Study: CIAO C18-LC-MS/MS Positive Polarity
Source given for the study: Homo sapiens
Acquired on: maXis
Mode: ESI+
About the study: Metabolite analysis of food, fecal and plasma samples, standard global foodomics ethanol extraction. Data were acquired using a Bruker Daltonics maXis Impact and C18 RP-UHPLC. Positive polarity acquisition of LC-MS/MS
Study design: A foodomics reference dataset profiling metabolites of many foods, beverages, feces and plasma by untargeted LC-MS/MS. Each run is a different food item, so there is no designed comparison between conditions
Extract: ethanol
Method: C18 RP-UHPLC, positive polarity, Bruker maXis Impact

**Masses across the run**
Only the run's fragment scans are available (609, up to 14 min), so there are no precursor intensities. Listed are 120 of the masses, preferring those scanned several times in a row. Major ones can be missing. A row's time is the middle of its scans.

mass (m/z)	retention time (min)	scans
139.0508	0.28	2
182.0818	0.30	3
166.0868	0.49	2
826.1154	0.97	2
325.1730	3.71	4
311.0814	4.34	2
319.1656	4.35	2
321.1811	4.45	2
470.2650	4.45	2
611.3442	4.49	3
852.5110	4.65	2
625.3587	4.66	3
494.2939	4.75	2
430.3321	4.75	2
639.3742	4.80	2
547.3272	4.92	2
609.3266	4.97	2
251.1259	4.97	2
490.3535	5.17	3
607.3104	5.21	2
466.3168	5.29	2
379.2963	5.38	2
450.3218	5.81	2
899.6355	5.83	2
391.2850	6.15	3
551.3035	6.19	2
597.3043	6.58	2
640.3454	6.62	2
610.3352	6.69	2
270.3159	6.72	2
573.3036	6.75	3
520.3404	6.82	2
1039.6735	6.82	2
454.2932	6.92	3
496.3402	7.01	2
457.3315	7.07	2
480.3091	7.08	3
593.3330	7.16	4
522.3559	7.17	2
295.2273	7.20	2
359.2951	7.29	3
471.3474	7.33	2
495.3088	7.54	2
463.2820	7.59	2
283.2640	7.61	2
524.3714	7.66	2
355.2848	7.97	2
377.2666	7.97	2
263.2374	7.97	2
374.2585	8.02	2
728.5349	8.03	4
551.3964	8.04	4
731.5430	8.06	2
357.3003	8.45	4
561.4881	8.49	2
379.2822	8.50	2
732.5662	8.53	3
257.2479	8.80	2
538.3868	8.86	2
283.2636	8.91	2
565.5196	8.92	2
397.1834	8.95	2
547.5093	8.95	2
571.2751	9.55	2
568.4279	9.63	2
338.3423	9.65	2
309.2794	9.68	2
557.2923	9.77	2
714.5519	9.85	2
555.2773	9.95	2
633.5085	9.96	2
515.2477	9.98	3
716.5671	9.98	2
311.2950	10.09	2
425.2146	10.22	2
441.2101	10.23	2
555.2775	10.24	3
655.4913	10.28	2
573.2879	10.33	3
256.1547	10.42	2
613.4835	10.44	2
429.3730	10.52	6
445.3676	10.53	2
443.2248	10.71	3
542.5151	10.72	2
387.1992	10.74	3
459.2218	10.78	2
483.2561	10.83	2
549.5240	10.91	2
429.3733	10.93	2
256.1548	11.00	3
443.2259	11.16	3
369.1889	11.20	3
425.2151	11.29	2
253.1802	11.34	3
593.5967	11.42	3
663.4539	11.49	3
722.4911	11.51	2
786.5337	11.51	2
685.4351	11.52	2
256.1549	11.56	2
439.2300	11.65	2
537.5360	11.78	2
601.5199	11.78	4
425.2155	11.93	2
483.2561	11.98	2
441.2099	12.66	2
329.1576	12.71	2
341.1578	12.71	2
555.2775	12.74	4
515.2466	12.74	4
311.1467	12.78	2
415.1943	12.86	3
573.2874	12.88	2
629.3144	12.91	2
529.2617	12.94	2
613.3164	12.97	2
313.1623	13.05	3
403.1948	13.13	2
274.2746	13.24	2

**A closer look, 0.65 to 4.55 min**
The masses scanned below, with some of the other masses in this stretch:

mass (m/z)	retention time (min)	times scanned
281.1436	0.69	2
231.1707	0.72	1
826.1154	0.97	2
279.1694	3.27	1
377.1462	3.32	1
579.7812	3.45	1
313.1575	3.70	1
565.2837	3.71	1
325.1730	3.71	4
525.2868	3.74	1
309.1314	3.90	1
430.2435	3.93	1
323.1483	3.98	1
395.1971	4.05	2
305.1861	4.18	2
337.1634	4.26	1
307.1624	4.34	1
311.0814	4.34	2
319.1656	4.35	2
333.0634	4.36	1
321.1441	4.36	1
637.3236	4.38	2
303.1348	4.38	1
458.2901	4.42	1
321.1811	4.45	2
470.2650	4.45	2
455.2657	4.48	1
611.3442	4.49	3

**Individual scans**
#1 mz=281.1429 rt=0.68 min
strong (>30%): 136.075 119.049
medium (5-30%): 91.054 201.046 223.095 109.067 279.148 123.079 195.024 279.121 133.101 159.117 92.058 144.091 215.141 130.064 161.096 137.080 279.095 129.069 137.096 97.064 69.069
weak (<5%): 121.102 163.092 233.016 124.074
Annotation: Low-mass fragments fit 159.117 C12H15+, 133.101 C10H13+, 91.054 C7H7+. Commonly read as 91.054 (benzyl or tropylium), though other structures fit.

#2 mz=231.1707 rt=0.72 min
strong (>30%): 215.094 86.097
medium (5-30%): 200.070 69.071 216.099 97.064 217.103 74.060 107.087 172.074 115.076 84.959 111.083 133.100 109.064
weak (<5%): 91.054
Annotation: The ion is C11H23N2O3+. This scan alone may not settle the call.

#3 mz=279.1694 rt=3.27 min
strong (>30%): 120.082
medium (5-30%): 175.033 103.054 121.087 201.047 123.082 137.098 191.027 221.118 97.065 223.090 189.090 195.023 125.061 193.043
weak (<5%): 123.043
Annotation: Tentatively 2-[[(2S)-2-amino-3-phenylpropanoyl]amino]hexanoic acid, CCCCC(NC(=O)C(N)Cc1ccccc1)C(=O)O or a related isomer (C15H22N2O3, [M+H]+). This scan alone may not settle the call.
Peaks: 97.065: C6H9O+ (loss of C9H14N2O2); 103.054: C8H7+ (loss of C7H16N2O3); 120.082: C8H10N+ (loss of C7H13NO3); 125.061: C7H9O2+ (loss of C8H14N2O); 221.118: C13H17O3+ (loss of C2H6N2)

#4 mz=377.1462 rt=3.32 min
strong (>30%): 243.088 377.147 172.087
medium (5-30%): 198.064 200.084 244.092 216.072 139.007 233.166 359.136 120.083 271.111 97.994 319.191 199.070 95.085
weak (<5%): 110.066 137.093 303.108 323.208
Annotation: Likely Riboflavin, Cc1cc2nc3c(=O)[nH]c(=O)nc-3n(CC(O)C(O)C(O)CO)c2cc1C (C17H20N4O6, [M+H]+). Likely class: Pteridines and derivatives. This scan alone may not settle the call.
Peaks: 137.093: C4H13N2O3+; 172.087: C10H10N3+; 198.064: C8H10N2O4+•; 200.084: C13H12O2+•; 233.166: C14H21N2O+ (loss of C3N2O5); 359.136: C17H19N4O5+ (loss of H2O); 377.147: precursor
Candidates for C17H20N4O6 [M+H]+, with the chance of each: 0.74 Riboflavin, Cc1cc2nc3c(=O)[nH]c(=O)nc-3n(CC(O)C(O)C(O)CO)c2cc1C; 0.05 Cc1cc2nc(-c3nnco3)c(=O)n(CC(O)C(O)C(O)CO)c2cc1C; 0.04 Cc1cccc2c1nc1c(=O)n(C)c(=O)nc-1n2CC(O)C(O)C(O)CO; 0.04 Cc1cc2nc3[nH]c(=O)n(CC(O)C(O)C(O)CO)c(=O)c3nc2cc1C; 0.13 not listed

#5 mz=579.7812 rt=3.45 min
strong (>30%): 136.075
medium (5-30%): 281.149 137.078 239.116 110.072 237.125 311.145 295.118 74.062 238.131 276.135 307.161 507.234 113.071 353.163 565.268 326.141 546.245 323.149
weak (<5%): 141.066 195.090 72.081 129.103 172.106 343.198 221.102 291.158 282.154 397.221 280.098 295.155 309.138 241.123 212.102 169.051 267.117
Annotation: Low-mass fragments fit 113.071 C5H9N2O+, 110.072 C5H8N3+.

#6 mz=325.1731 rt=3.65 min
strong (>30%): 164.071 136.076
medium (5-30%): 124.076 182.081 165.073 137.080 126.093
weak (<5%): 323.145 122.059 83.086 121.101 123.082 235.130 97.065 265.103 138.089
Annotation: Low-mass fragments fit 124.076 C7H10NO+.

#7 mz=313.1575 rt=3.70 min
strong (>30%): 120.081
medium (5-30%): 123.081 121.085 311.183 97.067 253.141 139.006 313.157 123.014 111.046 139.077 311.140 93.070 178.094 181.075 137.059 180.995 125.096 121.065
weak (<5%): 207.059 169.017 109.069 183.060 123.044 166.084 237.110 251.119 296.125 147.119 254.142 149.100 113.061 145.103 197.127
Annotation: Ion C15H25N2O3S+, likely [M+H]+ of C15H24N2O3S; structure open. This scan alone may not settle the call.
Peaks: 93.070: C7H9+; 120.081: C8H10N+ (loss of C7H15NO3S); 121.065: C8H9O+ (loss of C7H16N2O2S); 125.096: C8H13O+ (loss of C7H12N2O2S); 139.077: C8H11O2+ (loss of C7H14N2OS); 149.100: C7H17OS+ (loss of C8H8N2O2); 313.157: precursor

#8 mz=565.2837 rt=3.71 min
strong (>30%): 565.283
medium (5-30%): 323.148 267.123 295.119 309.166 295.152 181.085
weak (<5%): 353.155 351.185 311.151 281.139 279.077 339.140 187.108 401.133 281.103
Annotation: Best ion formula, uncertain: C24H46NaO13+. Another ion of the same compound would help confirm this.
Peaks: 181.085: C8H14NaO3+; 267.123: C14H19O5+; 281.103: C14H17O6+; 281.139: C15H21O5+; 295.119: C15H19O6+; 295.152: C14H24NaO5+; 309.166: C24H21+; 565.283: precursor

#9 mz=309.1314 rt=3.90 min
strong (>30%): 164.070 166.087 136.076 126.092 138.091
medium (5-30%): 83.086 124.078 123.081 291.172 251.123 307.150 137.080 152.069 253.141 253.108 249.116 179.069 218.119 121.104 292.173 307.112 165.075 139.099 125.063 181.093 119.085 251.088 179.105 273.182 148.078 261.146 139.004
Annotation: Low-mass fragments fit 136.076 C8H10NO+, 126.092 C7H12NO+, 119.085 C9H11+, 83.086 C6H11+. Commonly read as 136.076 (tyrosine immonium), though other structures fit.

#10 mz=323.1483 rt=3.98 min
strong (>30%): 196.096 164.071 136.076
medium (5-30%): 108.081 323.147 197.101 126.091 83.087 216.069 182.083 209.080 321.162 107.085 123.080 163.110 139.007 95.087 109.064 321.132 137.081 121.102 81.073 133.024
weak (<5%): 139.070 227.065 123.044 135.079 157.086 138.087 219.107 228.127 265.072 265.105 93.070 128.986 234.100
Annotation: Low-mass fragments fit 136.076 C8H10NO+, 108.081 C7H10N+, 107.085 C8H11+. Commonly read as 136.076 (tyrosine immonium), though other structures fit.

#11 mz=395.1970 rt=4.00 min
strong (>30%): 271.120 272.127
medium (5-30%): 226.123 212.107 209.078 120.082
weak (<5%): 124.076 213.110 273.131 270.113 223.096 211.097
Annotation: Best ion formula, uncertain: C23H27N2O4+. This scan alone may not settle the call.
Peaks: 120.082: C8H10N+; 124.076: C7H10NO+; 226.123: C15H16NO+ (loss of C8H11NO3); 271.120: C16H17NO3+•

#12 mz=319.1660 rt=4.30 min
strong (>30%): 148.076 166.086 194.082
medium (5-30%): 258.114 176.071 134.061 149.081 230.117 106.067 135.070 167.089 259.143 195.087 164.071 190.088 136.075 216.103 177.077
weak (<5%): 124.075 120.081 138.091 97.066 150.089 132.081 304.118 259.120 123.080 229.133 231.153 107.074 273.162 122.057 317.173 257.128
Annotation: Ion C17H23N2O4+, likely [M+H]+ of C17H22N2O4; structure open.
Peaks: 120.081: C8H10N+ (loss of C9H13NO4); 134.061: C8H8NO+ (loss of C9H15NO3); 136.075: C8H10NO+ (loss of C9H13NO3); 138.091: C8H12NO+ (loss of C9H11NO3); 148.076: C9H10NO+ (loss of C8H13NO3); 164.071: C9H10NO2+ (loss of C8H13NO2); 166.086: C9H12NO2+ (loss of C8H11NO2); 176.071: C10H10NO2+ (loss of C7H13NO2); 190.088: C11H12NO2+ (loss of C6H11NO2); 194.082: C10H12NO3+ (loss of C7H11NO); 216.103: C13H14NO2+ (loss of C4H9NO2); 258.114: C15H16NO3+ (loss of C2H7NO)

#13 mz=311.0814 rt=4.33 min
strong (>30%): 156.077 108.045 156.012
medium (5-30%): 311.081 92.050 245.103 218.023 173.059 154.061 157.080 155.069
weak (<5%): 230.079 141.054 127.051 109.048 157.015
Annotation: Likely Sulfadimethoxine, COc1cc(NS(=O)(=O)c2ccc(N)cc2)nc(OC)n1 (C12H14N4O4S, [M+H]+).
Peaks: 92.050: C6H6N+ (piece *c1ccc(N)cc1); 108.045: C6H6NO+; 154.061: C6H8N3O2+ (piece *Nc1cc(OC)nc(OC)n1); 156.012: C6H6NO2S+ (piece *S(=O)(=O)c1ccc(N)cc1); 156.077: C6H10N3O2+ (piece *Nc1cc(OC)nc(OC)n1); 218.023: C6H8N3O4S+ (piece *S(=O)(=O)Nc1cc(OC)nc(OC)n1); 245.103: C12H13N4O2+ (loss of H2O2S); 311.081: precursor
Candidates for C12H14N4O4S [M+H]+, with the chance of each: 0.79 Sulfadimethoxine, COc1cc(NS(=O)(=O)c2ccc(N)cc2)nc(OC)n1; 0.09 sulphamoprine, COc1cc(OC)nc(NS(=O)(=O)c2ccc(N)cc2)n1; 0.05 Sulfadoxine, COc1ncnc(NS(=O)(=O)c2ccc(N)cc2)c1OC; 0.07 not listed

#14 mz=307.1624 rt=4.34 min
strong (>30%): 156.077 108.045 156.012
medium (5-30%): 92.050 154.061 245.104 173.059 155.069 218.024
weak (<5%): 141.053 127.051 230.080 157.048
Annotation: Low-mass fragments fit 156.077 C6H10N3O2+, 108.045 C6H6NO+, 92.050 C6H6N+.

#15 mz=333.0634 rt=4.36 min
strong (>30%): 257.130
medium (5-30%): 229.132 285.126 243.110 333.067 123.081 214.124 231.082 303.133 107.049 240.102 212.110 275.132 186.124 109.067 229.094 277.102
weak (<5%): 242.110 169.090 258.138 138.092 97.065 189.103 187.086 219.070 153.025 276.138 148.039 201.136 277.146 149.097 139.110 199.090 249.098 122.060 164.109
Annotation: Comes out with scan 13, and together they fit one molecule, C12H14N4O4S, as [M+H]+ there and [M+Na]+ here. So this ion is probably C12H14N4NaO4S+.

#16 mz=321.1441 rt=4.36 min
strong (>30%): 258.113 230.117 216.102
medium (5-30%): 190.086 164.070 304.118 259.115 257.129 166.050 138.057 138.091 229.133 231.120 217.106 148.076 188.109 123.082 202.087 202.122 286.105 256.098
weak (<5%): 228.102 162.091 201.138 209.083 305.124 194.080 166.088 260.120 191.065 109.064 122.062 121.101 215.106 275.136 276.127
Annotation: Best ion formula, uncertain: C16H21N2O5+. Another ion of the same compound would help confirm this.
Peaks: 148.076: C9H10NO+ (loss of C7H11NO4); 162.091: C10H12NO+ (loss of C6H9NO4); 166.050: C8H8NO3+ (loss of C8H13NO2); 190.086: C11H12NO2+ (loss of C5H9NO3); 202.087: C12H12NO2+ (loss of C4H9NO3); 216.102: C13H14NO2+ (loss of C3H7NO3); 256.098: C15H14NO3+; 257.129: C15H17N2O2+ (loss of CH2O2 + H2O); 258.113: C15H16NO3+ (loss of CH5NO2); 304.118: C16H18NO5+ (loss of NH3)

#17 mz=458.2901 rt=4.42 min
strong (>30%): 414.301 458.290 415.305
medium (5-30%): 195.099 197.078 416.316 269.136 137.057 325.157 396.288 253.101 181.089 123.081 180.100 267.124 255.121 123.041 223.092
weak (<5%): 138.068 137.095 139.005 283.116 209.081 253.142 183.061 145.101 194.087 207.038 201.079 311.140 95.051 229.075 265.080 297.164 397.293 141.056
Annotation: Best ion formula, uncertain: C27H40NO5+.
Peaks: 267.124: C14H19O5+ (loss of C13H21N); 414.301: C26H40NO3+ (loss of CO2); 458.290: precursor

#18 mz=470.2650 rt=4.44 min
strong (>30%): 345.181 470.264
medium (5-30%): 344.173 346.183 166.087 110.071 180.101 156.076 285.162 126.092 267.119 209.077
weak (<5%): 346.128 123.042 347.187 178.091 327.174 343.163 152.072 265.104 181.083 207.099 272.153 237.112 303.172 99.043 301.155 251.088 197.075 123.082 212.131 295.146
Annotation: Low-mass fragments fit 126.092 C7H12NO+, 110.071 C5H8N3+.

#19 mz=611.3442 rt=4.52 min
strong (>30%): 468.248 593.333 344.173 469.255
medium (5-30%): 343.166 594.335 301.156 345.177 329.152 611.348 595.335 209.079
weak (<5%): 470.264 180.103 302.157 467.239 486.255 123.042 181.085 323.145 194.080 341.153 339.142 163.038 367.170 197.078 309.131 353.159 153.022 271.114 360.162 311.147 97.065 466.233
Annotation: Ion C33H47N4O7+, likely [M+H]+ of C33H46N4O7; structure open.

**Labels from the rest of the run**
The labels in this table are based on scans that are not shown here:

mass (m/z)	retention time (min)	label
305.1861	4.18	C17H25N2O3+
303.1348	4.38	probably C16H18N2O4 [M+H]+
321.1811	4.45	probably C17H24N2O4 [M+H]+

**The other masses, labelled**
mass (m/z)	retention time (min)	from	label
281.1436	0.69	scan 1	not assigned
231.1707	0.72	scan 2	probably C11H23N2O3+
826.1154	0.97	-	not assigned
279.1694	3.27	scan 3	tentatively 2-[[(2S)-2-amino-3-phenylpropanoyl]amino]hexanoic acid or an isomer, C15H22N2O3 [M+H]+
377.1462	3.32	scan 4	likely Riboflavin, C17H20N4O6 [M+H]+
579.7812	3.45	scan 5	not assigned
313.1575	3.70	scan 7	probably C15H24N2O3S [M+H]+
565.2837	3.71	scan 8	tentatively C24H46NaO13+
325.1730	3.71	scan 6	not assigned
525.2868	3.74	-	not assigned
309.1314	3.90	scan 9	not assigned
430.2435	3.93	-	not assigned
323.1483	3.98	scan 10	not assigned
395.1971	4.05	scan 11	tentatively C23H27N2O4+
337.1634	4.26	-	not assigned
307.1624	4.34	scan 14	not assigned
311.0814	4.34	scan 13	likely Sulfadimethoxine, C12H14N4O4S [M+H]+, often an added standard
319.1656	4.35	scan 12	probably C17H22N2O4 [M+H]+
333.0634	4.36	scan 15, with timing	probably [M+Na]+ of the molecule that gives 311.0814 (likely Sulfadimethoxine), often an added standard
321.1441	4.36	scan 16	tentatively C16H21N2O5+
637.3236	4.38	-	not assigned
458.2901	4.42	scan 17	tentatively C27H40NO5+
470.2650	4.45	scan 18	not assigned
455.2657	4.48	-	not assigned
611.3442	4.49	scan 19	probably C33H46N4O7 [M+H]+

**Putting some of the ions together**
- At 4.34 min, 2 masses probably come from one molecule, likely Sulfadimethoxine (C12H14N4O4S), often an added standard: 311.0814 [M+H]+ and 333.0634 [M+Na]+.